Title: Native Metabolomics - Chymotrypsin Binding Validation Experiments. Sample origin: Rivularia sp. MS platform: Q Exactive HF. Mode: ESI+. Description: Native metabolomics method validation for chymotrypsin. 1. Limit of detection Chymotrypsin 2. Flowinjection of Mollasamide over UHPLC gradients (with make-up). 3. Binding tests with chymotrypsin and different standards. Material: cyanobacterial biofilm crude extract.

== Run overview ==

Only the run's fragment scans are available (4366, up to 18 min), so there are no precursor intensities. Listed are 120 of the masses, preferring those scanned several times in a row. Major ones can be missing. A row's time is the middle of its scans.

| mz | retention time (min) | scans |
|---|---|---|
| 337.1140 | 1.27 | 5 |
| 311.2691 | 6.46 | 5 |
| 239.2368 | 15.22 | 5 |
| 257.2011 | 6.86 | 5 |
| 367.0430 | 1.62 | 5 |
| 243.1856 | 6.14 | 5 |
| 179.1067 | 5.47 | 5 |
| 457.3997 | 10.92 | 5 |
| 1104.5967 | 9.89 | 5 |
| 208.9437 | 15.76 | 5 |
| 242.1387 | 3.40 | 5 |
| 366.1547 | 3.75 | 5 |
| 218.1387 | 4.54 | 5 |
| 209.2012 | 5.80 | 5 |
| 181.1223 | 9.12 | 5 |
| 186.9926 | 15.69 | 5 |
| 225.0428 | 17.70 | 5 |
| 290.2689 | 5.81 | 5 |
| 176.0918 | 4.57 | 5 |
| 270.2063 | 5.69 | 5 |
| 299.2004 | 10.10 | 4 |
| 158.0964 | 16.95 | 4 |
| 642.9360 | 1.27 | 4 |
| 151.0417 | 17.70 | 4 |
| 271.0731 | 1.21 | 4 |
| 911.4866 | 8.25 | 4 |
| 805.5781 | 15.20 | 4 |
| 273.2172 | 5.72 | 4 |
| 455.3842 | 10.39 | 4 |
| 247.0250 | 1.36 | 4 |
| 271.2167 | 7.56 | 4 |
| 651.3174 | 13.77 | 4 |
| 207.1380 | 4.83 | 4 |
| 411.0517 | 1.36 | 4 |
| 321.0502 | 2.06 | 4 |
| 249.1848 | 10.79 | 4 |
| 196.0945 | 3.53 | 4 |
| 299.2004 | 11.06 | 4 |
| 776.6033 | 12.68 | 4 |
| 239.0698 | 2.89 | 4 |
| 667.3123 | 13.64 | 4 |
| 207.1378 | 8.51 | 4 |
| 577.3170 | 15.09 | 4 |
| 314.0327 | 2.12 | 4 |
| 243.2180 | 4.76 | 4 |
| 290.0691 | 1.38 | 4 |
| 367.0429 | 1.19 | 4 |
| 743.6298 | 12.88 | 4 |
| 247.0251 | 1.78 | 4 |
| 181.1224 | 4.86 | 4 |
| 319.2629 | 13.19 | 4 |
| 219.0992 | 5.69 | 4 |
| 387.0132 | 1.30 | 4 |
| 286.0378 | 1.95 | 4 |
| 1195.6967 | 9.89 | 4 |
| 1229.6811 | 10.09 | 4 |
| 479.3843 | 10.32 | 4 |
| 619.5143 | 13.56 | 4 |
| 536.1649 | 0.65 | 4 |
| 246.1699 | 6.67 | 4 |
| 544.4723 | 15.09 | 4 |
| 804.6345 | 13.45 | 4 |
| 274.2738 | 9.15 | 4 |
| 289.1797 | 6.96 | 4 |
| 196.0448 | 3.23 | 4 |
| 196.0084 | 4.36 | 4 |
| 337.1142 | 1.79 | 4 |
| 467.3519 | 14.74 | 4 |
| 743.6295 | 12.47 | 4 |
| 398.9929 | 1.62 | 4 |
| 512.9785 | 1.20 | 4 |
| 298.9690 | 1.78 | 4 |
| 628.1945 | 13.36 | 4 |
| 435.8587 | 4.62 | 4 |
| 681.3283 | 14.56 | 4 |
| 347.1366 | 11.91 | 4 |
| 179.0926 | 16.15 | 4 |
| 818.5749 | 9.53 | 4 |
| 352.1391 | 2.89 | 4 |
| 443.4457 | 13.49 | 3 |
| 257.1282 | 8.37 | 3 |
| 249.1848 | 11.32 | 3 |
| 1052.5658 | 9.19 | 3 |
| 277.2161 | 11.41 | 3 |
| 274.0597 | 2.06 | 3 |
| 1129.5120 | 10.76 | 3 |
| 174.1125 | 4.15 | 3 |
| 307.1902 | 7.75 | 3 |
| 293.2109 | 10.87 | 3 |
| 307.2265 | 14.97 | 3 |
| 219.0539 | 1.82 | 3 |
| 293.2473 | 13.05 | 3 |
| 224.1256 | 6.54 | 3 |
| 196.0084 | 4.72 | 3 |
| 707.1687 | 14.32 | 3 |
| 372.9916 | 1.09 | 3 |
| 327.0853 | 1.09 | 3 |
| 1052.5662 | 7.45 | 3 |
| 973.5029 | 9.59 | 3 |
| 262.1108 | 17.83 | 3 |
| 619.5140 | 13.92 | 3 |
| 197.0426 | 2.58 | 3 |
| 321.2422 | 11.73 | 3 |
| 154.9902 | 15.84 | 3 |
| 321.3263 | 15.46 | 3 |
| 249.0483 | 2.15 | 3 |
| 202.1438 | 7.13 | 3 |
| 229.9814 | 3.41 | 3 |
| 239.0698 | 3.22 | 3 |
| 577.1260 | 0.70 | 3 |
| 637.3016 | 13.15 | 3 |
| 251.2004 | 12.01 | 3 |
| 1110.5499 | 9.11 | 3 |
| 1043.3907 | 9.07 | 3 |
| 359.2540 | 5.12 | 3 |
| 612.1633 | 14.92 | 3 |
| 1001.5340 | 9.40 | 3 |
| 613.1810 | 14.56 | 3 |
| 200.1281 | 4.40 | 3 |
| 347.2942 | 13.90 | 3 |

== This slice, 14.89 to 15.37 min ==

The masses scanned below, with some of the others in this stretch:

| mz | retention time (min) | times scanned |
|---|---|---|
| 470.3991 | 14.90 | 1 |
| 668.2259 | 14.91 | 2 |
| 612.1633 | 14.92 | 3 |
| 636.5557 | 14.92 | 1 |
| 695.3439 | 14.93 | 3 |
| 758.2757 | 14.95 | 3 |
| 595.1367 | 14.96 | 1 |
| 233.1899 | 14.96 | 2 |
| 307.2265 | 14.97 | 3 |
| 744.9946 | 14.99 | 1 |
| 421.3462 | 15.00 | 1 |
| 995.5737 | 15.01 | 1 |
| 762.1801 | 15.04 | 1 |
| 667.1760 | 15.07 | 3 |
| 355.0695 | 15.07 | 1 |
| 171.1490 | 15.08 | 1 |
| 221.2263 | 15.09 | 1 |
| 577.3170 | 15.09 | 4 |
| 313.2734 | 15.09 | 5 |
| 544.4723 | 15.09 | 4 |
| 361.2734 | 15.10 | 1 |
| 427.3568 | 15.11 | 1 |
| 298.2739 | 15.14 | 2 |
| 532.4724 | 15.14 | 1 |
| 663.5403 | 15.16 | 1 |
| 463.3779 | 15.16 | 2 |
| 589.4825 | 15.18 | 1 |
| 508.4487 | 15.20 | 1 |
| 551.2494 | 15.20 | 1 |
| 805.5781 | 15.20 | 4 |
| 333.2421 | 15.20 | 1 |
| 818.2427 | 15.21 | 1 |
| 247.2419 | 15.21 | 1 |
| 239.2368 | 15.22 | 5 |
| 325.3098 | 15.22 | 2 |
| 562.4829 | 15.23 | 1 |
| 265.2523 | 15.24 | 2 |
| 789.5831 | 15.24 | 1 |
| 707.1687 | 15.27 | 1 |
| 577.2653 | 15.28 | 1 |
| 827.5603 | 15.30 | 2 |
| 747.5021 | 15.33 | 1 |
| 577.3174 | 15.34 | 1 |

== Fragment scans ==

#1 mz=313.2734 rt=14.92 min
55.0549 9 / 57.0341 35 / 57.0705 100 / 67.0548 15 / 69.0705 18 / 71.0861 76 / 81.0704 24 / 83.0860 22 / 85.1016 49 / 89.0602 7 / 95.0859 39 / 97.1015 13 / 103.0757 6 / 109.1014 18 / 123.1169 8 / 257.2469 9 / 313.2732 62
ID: Tentatively the lipid MG 16:0 (C19H38O4, [M+H-H2O]+). Estimated probability 0.62.
Annotated peaks: 55.0549 C4H7+ | 57.0341 C3H5O+ | 57.0705 C4H9+ | 67.0548 C5H7+ | 69.0705 C5H9+ | 71.0861 C5H11+ | 81.0704 C6H9+ | 83.0860 C6H11+ | 85.1016 C6H13+ | 95.0859 C7H11+ | 97.1015 C7H13+ | 103.0757 C5H11O2+ | 109.1014 C8H13+ | 123.1169 C9H15+ | 313.2732 C19H37O3+ precursor

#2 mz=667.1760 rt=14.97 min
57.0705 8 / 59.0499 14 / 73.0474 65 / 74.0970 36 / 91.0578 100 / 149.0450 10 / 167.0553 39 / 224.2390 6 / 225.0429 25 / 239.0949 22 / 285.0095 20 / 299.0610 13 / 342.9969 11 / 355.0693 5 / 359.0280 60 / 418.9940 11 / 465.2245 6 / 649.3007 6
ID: Likely siloxane background ion. Estimated probability 0.95.

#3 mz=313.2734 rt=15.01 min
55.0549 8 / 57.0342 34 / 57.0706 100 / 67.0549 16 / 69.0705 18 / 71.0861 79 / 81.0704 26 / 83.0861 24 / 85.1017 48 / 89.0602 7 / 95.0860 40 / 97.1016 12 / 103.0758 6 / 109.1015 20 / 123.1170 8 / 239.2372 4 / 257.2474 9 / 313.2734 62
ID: Tentatively the lipid MG 16:0 (C19H38O4, [M+H-H2O]+). Estimated probability 0.62.
Annotated peaks: 55.0549 C4H7+ | 57.0342 C3H5O+ | 57.0706 C4H9+ | 67.0549 C5H7+ | 69.0705 C5H9+ | 71.0861 C5H11+ | 81.0704 C6H9+ | 83.0861 C6H11+ | 85.1017 C6H13+ | 95.0860 C7H11+ | 97.1016 C7H13+ | 103.0758 C5H11O2+ | 109.1015 C8H13+ | 123.1170 C9H15+ | 239.2372 C16H31O+ loss of C3H6O2 | 257.2474 C16H33O2+ loss of C3H4O | 313.2734 C19H37O3+ precursor

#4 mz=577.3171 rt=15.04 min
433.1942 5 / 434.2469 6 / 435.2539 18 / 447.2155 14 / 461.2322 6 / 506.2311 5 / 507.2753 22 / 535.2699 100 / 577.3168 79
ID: Tentative formulas, best first: C35H45O7+, score 0.11.

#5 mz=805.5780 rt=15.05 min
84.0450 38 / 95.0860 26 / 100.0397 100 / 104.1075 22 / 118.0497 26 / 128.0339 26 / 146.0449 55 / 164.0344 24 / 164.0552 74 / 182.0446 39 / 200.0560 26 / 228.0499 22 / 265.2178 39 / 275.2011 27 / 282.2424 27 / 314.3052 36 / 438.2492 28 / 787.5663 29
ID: Fragments with one fitting formula: 146.0449 C5H8NO4+, 118.0497 C4H8NO3+, 104.1075 C5H14NO+, 100.0397 C4H6NO2+, 95.0860 C7H11+, 84.0450 C4H6NO+.

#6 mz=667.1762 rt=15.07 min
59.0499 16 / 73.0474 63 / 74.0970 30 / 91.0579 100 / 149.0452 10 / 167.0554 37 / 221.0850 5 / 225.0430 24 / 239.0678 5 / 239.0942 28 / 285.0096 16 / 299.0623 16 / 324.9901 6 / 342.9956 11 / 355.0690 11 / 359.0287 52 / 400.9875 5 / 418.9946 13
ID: Likely siloxane background ion. Estimated probability 0.95.

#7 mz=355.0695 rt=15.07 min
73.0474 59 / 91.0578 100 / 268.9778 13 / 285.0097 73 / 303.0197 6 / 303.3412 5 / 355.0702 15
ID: Likely siloxane background ion. Estimated probability 0.95.

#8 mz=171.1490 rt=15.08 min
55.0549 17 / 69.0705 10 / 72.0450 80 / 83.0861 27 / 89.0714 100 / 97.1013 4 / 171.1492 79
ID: Likely formula C9H18N2O ([M+H]+, ion C9H19N2O+). Estimated probability 0.89.
Annotated peaks: 55.0549 C4H7+ | 69.0705 C5H9+ | 72.0450 C3H6NO+ loss of C6H13N | 83.0861 C6H11+ loss of C3H8N2O | 89.0714 C3H9N2O+ loss of C6H10 | 97.1013 C7H13+ loss of C2H6N2O | 171.1492 C9H19N2O+ precursor
Structure candidates for C9H18N2O [M+H]+, most likely first: 3-Cyclohexyl-1,1-dimethylurea, CN(C)C(=O)NC1CCCCC1 0.23 | other 0.77

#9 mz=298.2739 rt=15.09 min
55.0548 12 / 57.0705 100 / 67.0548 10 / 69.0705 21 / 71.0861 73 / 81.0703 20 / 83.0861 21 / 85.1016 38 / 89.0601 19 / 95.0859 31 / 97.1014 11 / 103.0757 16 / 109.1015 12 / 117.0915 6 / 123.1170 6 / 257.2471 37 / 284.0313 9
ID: Composition C18H36NO2+; not identified further. Estimated probability 1.00.
Annotated peaks: 55.0548 C4H7+ | 57.0705 C4H9+ | 67.0548 C5H7+ | 69.0705 C5H9+ | 71.0861 C5H11+ | 81.0703 C6H9+ | 83.0861 C6H11+ | 85.1016 C6H13+ | 95.0859 C7H11+ | 97.1014 C7H13+ | 103.0757 C5H11O2+ | 109.1015 C8H13+ | 117.0915 C6H13O2+ | 123.1170 C9H15+

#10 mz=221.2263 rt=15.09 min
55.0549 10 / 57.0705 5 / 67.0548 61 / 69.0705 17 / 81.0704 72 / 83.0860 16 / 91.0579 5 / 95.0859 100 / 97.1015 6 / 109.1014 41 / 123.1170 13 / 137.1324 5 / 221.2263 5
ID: Composition C16H29+; not identified further. Estimated probability 1.00.
Annotated peaks: 55.0549 C4H7+ | 57.0705 C4H9+ | 67.0548 C5H7+ | 69.0705 C5H9+ | 81.0704 C6H9+ | 83.0860 C6H11+ | 95.0859 C7H11+ | 97.1015 C7H13+ | 109.1014 C8H13+ | 123.1170 C9H15+ loss of C7H14 | 137.1324 C10H17+ loss of C6H12 | 221.2263 C16H29+ precursor

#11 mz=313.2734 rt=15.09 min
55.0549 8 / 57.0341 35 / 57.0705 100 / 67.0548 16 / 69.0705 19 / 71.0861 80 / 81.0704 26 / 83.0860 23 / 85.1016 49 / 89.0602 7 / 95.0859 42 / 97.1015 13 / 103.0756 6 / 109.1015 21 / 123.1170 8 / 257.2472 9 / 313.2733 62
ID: Tentatively the lipid MG 16:0 (C19H38O4, [M+H-H2O]+). Estimated probability 0.62.
Annotated peaks: 55.0549 C4H7+ | 57.0341 C3H5O+ | 57.0705 C4H9+ | 67.0548 C5H7+ | 69.0705 C5H9+ | 71.0861 C5H11+ | 81.0704 C6H9+ | 83.0860 C6H11+ | 85.1016 C6H13+ | 95.0859 C7H11+ | 97.1015 C7H13+ | 103.0756 C5H11O2+ | 109.1015 C8H13+ | 123.1170 C9H15+ | 257.2472 C16H33O2+ loss of C3H4O | 313.2733 C19H37O3+ precursor

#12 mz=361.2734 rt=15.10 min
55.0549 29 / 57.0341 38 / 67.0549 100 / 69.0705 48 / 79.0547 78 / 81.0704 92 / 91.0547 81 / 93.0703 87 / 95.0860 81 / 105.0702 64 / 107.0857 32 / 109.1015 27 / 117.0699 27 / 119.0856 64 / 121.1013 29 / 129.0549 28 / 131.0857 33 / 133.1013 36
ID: Composition C23H37O3+; not identified further. Estimated probability 1.00.
Annotated peaks: 55.0549 C4H7+ | 57.0341 C3H5O+ | 67.0549 C5H7+ | 69.0705 C5H9+ | 79.0547 C6H7+ | 81.0704 C6H9+ | 91.0547 C7H7+ | 93.0703 C7H9+ | 95.0860 C7H11+ | 105.0702 C8H9+ | 107.0857 C8H11+ | 109.1015 C8H13+ | 117.0699 C9H9+ | 119.0856 C9H11+ | 121.1013 C9H13+ | 129.0549 C6H9O3+ | 131.0857 C10H11+ | 133.1013 C10H13+

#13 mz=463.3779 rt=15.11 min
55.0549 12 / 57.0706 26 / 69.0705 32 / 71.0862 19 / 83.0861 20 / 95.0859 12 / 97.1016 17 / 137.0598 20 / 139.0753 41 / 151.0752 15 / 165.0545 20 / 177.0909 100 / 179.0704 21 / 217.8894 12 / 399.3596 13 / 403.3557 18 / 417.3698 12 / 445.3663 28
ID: Likely formula C29H50O4 ([M+H]+, ion C29H51O4+). Estimated probability 0.87.
Annotated peaks: 55.0549 C4H7+ | 57.0706 C4H9+ | 69.0705 C5H9+ | 71.0862 C5H11+ | 83.0861 C6H11+ | 95.0859 C7H11+ | 97.1016 C7H13+ | 137.0598 C8H9O2+ | 139.0753 C8H11O2+ | 151.0752 C9H11O2+ | 165.0545 C9H9O3+ | 177.0909 C11H13O2+ | 179.0704 C10H11O3+
Structure candidates for C29H50O4 [M+H]+, most likely first: CC1=C(C)C(=O)C2(CCC(C)(O)CCCC(C)CCCC(C)CCCC(C)C)OC2(C)C1=O 0.12 | Alpha-Tocospiro A, CC(=O)C1(O)C(C)=C(C)C(=O)C12CCC(C)(CCCC(C)CCCC(C)CCCC(C)C)O2 0.08 | CC1=C(CCC(C)(O)CCCC(C)CCCC(C)CCCC(C)C)C(=O)C2(C)OC2(C)C1=O 0.08 | CC(=O)C12OC(C)(CCCC(C)CCCC(C)CCCC(C)C)CCC1(O)C(=O)C(C)=C2C 0.06 | CC1=C(C)C(=O)C2(CCC(C)(CCCC(C)CCCC(C)CCCC(C)C)O2)C(C)(O)C1=O 0.04 | other 0.62

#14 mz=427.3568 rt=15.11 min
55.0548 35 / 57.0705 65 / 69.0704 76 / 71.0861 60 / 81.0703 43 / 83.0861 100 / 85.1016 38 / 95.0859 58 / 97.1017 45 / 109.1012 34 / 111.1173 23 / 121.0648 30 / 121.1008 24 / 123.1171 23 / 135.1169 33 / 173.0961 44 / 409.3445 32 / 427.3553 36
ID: Comes out with scan 13, and the two masses fit one molecule, C29H50O4, as [M+H]+ there and [M+H-2H2O]+ here. That would make the ion C29H47O2+.
Annotated peaks: 55.0548 C4H7+ | 57.0705 C4H9+ | 69.0704 C5H9+ | 71.0861 C5H11+ | 81.0703 C6H9+ | 83.0861 C6H11+ | 85.1016 C6H13+ | 95.0859 C7H11+ | 97.1017 C7H13+ | 109.1012 C8H13+ | 111.1173 C8H15+ | 121.0648 C8H9O+ | 121.1008 C9H13+ | 123.1171 C9H15+ | 135.1169 C10H15+ | 173.0961 C12H13O+ | 427.3553 C29H47O2+ precursor
Structure candidates for C29H46O2 [M+H]+, most likely first: 6-Hydroxystigmasta-4,22-dien-3-one, CCC(C=CC(C)C1CCC2C3CC(O)C4=CC(=O)CCC4(C)C3CCC12C)C(C)C 0.10 | 7-Oxostigmasterol, CCC(C=CC(C)C1CCC2C3C(=O)C=C4CC(O)CCC4(C)C3CCC12C)C(C)C 0.10 | CCC(C=CC(C)C1CCC2C3CC(=O)C4CC5OC5CC4(C)C3CCC12C)C(C)C 0.07 | CCC(C=CC(C)C1CCC2C3CC=C4CC(O)CC(=O)C4(C)C3CCC12C)C(C)C 0.04 | other 0.69

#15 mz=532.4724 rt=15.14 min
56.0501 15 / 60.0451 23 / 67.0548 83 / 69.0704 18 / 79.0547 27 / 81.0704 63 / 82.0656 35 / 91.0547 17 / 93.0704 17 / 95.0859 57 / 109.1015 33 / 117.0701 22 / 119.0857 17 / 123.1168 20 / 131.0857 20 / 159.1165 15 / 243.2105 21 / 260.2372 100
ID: Composition C34H62NO3+; not identified further. Estimated probability 0.96.
Annotated peaks: 56.0501 C3H6N+ | 60.0451 C2H6NO+ | 67.0548 C5H7+ | 69.0704 C5H9+ | 79.0547 C6H7+ | 81.0704 C6H9+ | 82.0656 C5H8N+ | 91.0547 C7H7+ | 93.0704 C7H9+ | 95.0859 C7H11+ | 109.1015 C8H13+ | 117.0701 C9H9+ | 119.0857 C9H11+ | 123.1168 C9H15+ | 131.0857 C10H11+ | 159.1165 C12H15+ | 243.2105 C18H27+ | 260.2372 C18H30N+

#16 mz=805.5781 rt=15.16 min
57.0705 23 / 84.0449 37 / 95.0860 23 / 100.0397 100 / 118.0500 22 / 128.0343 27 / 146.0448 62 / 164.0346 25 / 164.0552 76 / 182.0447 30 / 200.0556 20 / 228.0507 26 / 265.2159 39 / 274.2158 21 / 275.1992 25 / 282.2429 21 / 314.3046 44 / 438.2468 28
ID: Fragments with one fitting formula: 146.0448 C5H8NO4+, 128.0343 C5H6NO3+, 118.0500 C4H8NO3+, 100.0397 C4H6NO2+, 95.0860 C7H11+, 84.0449 C4H6NO+, 57.0705 C4H9+.

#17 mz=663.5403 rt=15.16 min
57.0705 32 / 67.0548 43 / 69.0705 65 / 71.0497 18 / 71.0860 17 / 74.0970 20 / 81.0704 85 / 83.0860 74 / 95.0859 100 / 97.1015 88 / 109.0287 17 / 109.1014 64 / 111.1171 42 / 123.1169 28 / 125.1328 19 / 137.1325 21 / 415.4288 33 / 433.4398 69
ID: Best ion formula, uncertain: C37H75O9+. Estimated probability 0.67.
Annotated peaks: 57.0705 C4H9+ | 67.0548 C5H7+ | 69.0705 C5H9+ | 71.0497 C4H7O+ | 71.0860 C5H11+ | 81.0704 C6H9+ | 83.0860 C6H11+ | 95.0859 C7H11+ | 97.1015 C7H13+ | 109.0287 C6H5O2+ | 109.1014 C8H13+ | 111.1171 C8H15+ | 123.1169 C9H15+ | 125.1328 C9H17+ | 137.1325 C10H17+

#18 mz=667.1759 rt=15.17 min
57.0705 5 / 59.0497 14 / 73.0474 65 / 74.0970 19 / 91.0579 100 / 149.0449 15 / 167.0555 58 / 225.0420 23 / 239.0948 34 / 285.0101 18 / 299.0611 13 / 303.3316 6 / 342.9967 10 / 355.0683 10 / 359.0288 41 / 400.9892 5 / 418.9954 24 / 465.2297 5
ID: Likely siloxane background ion. Estimated probability 0.95.

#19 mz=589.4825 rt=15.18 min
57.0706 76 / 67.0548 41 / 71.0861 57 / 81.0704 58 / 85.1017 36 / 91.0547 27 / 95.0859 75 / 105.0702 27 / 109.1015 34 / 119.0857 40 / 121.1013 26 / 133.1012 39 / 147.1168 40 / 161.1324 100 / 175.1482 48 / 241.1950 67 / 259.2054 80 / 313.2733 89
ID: Likely formula C37H64O5 ([M+H]+, ion C37H65O5+). Estimated probability 0.91.
Annotated peaks: 57.0706 C4H9+ | 67.0548 C5H7+ | 71.0861 C5H11+ | 81.0704 C6H9+ | 85.1017 C6H13+ | 91.0547 C7H7+ | 95.0859 C7H11+ | 105.0702 C8H9+ | 109.1015 C8H13+ | 119.0857 C9H11+ | 121.1013 C9H13+ | 133.1012 C10H13+ | 147.1168 C11H15+ | 161.1324 C12H17+ | 175.1482 C13H19+ | 241.1950 C18H25+ | 259.2054 C18H27O+

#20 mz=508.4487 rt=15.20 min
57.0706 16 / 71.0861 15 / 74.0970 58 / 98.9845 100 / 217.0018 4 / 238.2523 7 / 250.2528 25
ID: Tentative formulas, best first: C28H63NO4P+, score 0.77. Under C28H63NO4P+: peaks explained: 250.2528 C17H32N+, 98.9845 H4O4P+, 74.0970 C4H12N+, 71.0861 C5H11+, 57.0706 C4H9+.

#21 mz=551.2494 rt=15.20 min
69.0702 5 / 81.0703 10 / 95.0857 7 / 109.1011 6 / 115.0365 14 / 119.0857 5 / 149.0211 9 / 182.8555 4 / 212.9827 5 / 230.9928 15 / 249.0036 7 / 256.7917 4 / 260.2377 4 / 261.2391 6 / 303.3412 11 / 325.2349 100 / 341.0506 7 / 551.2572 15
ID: Probably SQMG 14:0, C23H44O11S, as [M+Na]+. Estimated probability 0.76.
Annotated peaks: 69.0702 C5H9+ | 81.0703 C6H9+ | 95.0857 C7H11+ | 109.1011 C8H13+ | 115.0365 C3H8NaO3+ | 119.0857 C9H11+ | 325.2349 C17H34NaO4+ | 551.2572 C23H44NaO11S+ precursor

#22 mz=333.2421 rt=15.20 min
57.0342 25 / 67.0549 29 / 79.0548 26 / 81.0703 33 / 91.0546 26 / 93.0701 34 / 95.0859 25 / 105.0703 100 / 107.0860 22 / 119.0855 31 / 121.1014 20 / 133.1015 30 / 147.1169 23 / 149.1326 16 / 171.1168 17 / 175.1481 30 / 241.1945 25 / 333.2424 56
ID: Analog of *OCC1CO1 with * = one 20:4 acyl chain; mass difference -28.0313, -C2H4. (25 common, 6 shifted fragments) That gives C21H32O3 ([M+H]+). Reads as C2H4 fewer (chain two carbons shorter). The formula is firmer than the structure.
Annotated peaks: 57.0342 C3H5O+ | 67.0549 C5H7+ | 79.0548 C6H7+ | 81.0703 C6H9+ | 91.0546 C7H7+ | 93.0701 C7H9+ | 95.0859 C7H11+ | 105.0703 C8H9+ | 107.0860 C8H11+ | 119.0855 C9H11+ | 121.1014 C9H13+ | 133.1015 C10H13+ | 147.1169 C11H15+ | 171.1168 C13H15+ | 175.1481 C13H19+ | 333.2424 C21H33O3+ precursor

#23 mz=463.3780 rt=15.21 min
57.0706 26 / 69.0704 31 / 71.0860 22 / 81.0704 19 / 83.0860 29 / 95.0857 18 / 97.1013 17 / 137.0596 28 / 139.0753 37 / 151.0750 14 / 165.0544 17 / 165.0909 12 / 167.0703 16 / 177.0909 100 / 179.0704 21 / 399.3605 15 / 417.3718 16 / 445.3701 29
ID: Likely formula C29H50O4 ([M+H]+, ion C29H51O4+). Estimated probability 0.87.
Annotated peaks: 57.0706 C4H9+ | 69.0704 C5H9+ | 71.0860 C5H11+ | 81.0704 C6H9+ | 83.0860 C6H11+ | 95.0857 C7H11+ | 97.1013 C7H13+ | 137.0596 C8H9O2+ | 139.0753 C8H11O2+ | 151.0750 C9H11O2+ | 165.0544 C9H9O3+ | 165.0909 C10H13O2+ | 167.0703 C9H11O3+ | 177.0909 C11H13O2+ | 179.0704 C10H11O3+
Structure candidates for C29H50O4 [M+H]+, most likely first: CC1=C(C)C(=O)C2(CCC(C)(O)CCCC(C)CCCC(C)CCCC(C)C)OC2(C)C1=O 0.12 | Alpha-Tocospiro A, CC(=O)C1(O)C(C)=C(C)C(=O)C12CCC(C)(CCCC(C)CCCC(C)CCCC(C)C)O2 0.08 | CC1=C(CCC(C)(O)CCCC(C)CCCC(C)CCCC(C)C)C(=O)C2(C)OC2(C)C1=O 0.08 | CC(=O)C12OC(C)(CCCC(C)CCCC(C)CCCC(C)C)CCC1(O)C(=O)C(C)=C2C 0.06 | CC1=C(C)C(=O)C2(CCC(C)(CCCC(C)CCCC(C)CCCC(C)C)O2)C(C)(O)C1=O 0.04 | other 0.62

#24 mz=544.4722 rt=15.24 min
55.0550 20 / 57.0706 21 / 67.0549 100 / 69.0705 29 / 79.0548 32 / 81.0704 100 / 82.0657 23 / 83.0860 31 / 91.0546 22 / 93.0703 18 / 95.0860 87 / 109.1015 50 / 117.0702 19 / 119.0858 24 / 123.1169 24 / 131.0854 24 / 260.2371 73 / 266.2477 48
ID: Best ion formula, uncertain: C35H62NO3+. This ion alone may not settle the call. Estimated probability 0.75.
Annotated peaks: 55.0550 C4H7+ | 57.0706 C4H9+ | 67.0549 C5H7+ | 69.0705 C5H9+ | 79.0548 C6H7+ | 81.0704 C6H9+ | 82.0657 C5H8N+ | 83.0860 C6H11+ | 91.0546 C7H7+ | 93.0703 C7H9+ | 95.0860 C7H11+ | 109.1015 C8H13+ | 117.0702 C9H9+ | 119.0858 C9H11+ | 123.1169 C9H15+ | 131.0854 C10H11+ | 260.2371 C18H30N+ | 266.2477 C17H32NO+

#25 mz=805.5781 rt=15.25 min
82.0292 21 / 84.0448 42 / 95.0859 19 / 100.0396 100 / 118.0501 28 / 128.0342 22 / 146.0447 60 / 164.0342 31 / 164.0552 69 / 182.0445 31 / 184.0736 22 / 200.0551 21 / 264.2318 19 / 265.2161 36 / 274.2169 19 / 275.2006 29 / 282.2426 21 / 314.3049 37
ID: Fragments with one fitting formula: 164.0342 C8H6NO3+, 128.0342 C5H6NO3+, 118.0501 C4H8NO3+, 100.0396 C4H6NO2+, 95.0859 C7H11+, 84.0448 C4H6NO+, 82.0292 C4H4NO+.

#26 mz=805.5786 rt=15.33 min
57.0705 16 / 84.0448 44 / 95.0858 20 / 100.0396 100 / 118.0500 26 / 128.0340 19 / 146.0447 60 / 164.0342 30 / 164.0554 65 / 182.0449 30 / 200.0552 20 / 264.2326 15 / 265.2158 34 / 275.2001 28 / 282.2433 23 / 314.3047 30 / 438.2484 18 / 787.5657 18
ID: Fragments with one fitting formula: 164.0342 C8H6NO3+, 118.0500 C4H8NO3+, 100.0396 C4H6NO2+, 95.0858 C7H11+, 84.0448 C4H6NO+.

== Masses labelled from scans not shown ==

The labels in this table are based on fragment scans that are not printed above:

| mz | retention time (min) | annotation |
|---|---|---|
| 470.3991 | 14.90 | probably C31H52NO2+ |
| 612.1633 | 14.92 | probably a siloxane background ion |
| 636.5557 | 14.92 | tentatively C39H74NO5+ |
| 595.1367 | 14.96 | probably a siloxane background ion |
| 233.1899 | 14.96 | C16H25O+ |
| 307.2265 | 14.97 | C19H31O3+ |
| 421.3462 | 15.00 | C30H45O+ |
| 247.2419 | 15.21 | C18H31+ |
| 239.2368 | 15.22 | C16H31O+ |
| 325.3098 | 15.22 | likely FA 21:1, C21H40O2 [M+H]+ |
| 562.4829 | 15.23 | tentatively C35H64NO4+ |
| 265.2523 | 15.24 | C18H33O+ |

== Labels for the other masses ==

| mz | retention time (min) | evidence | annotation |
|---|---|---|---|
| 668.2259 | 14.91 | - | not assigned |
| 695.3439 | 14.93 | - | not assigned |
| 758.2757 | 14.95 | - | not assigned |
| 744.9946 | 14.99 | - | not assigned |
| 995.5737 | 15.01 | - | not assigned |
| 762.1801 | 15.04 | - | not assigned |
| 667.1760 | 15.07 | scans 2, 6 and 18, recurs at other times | probably a siloxane background ion (perhaps background, or a peak's tail) |
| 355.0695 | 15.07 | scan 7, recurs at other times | probably a siloxane background ion (perhaps background, or a peak's tail) |
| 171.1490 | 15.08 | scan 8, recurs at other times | probably C9H18N2O [M+H]+ (perhaps background, or a peak's tail) |
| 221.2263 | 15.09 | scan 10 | C16H29+ |
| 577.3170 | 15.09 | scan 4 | not assigned |
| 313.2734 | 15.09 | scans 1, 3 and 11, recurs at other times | tentatively MG 16:0, C19H38O4 [M+H-H2O]+ (perhaps background, or a peak's tail) |
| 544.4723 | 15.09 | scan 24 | tentatively C35H62NO3+ |
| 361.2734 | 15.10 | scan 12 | C23H37O3+ |
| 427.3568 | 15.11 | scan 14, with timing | probably [M+H-2H2O]+ of the molecule that gives 463.3779 (C29H50O4) |
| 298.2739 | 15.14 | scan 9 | C18H36NO2+ |
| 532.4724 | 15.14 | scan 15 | C34H62NO3+ |
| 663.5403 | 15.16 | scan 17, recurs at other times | tentatively C37H75O9+ (perhaps background, or a peak's tail) |
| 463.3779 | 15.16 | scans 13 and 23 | probably C29H50O4 [M+H]+ |
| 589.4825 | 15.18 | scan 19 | probably C37H64O5 [M+H]+ |
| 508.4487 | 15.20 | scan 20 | not assigned |
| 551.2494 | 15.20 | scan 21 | likely SQMG 14:0, C23H44O11S [M+Na]+ |
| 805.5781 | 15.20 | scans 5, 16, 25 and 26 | not assigned |
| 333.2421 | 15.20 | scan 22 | probably C21H32O3 [M+H]+ |
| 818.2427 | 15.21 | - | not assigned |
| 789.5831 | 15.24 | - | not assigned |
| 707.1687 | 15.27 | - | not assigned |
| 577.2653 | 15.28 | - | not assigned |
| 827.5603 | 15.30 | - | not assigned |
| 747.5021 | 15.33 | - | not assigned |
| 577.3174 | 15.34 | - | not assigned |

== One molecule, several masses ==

- At 15.16 min, 2 masses probably come from one molecule, C29H50O4: 463.3779 [M+H]+ and 427.3568 [M+H-2H2O]+.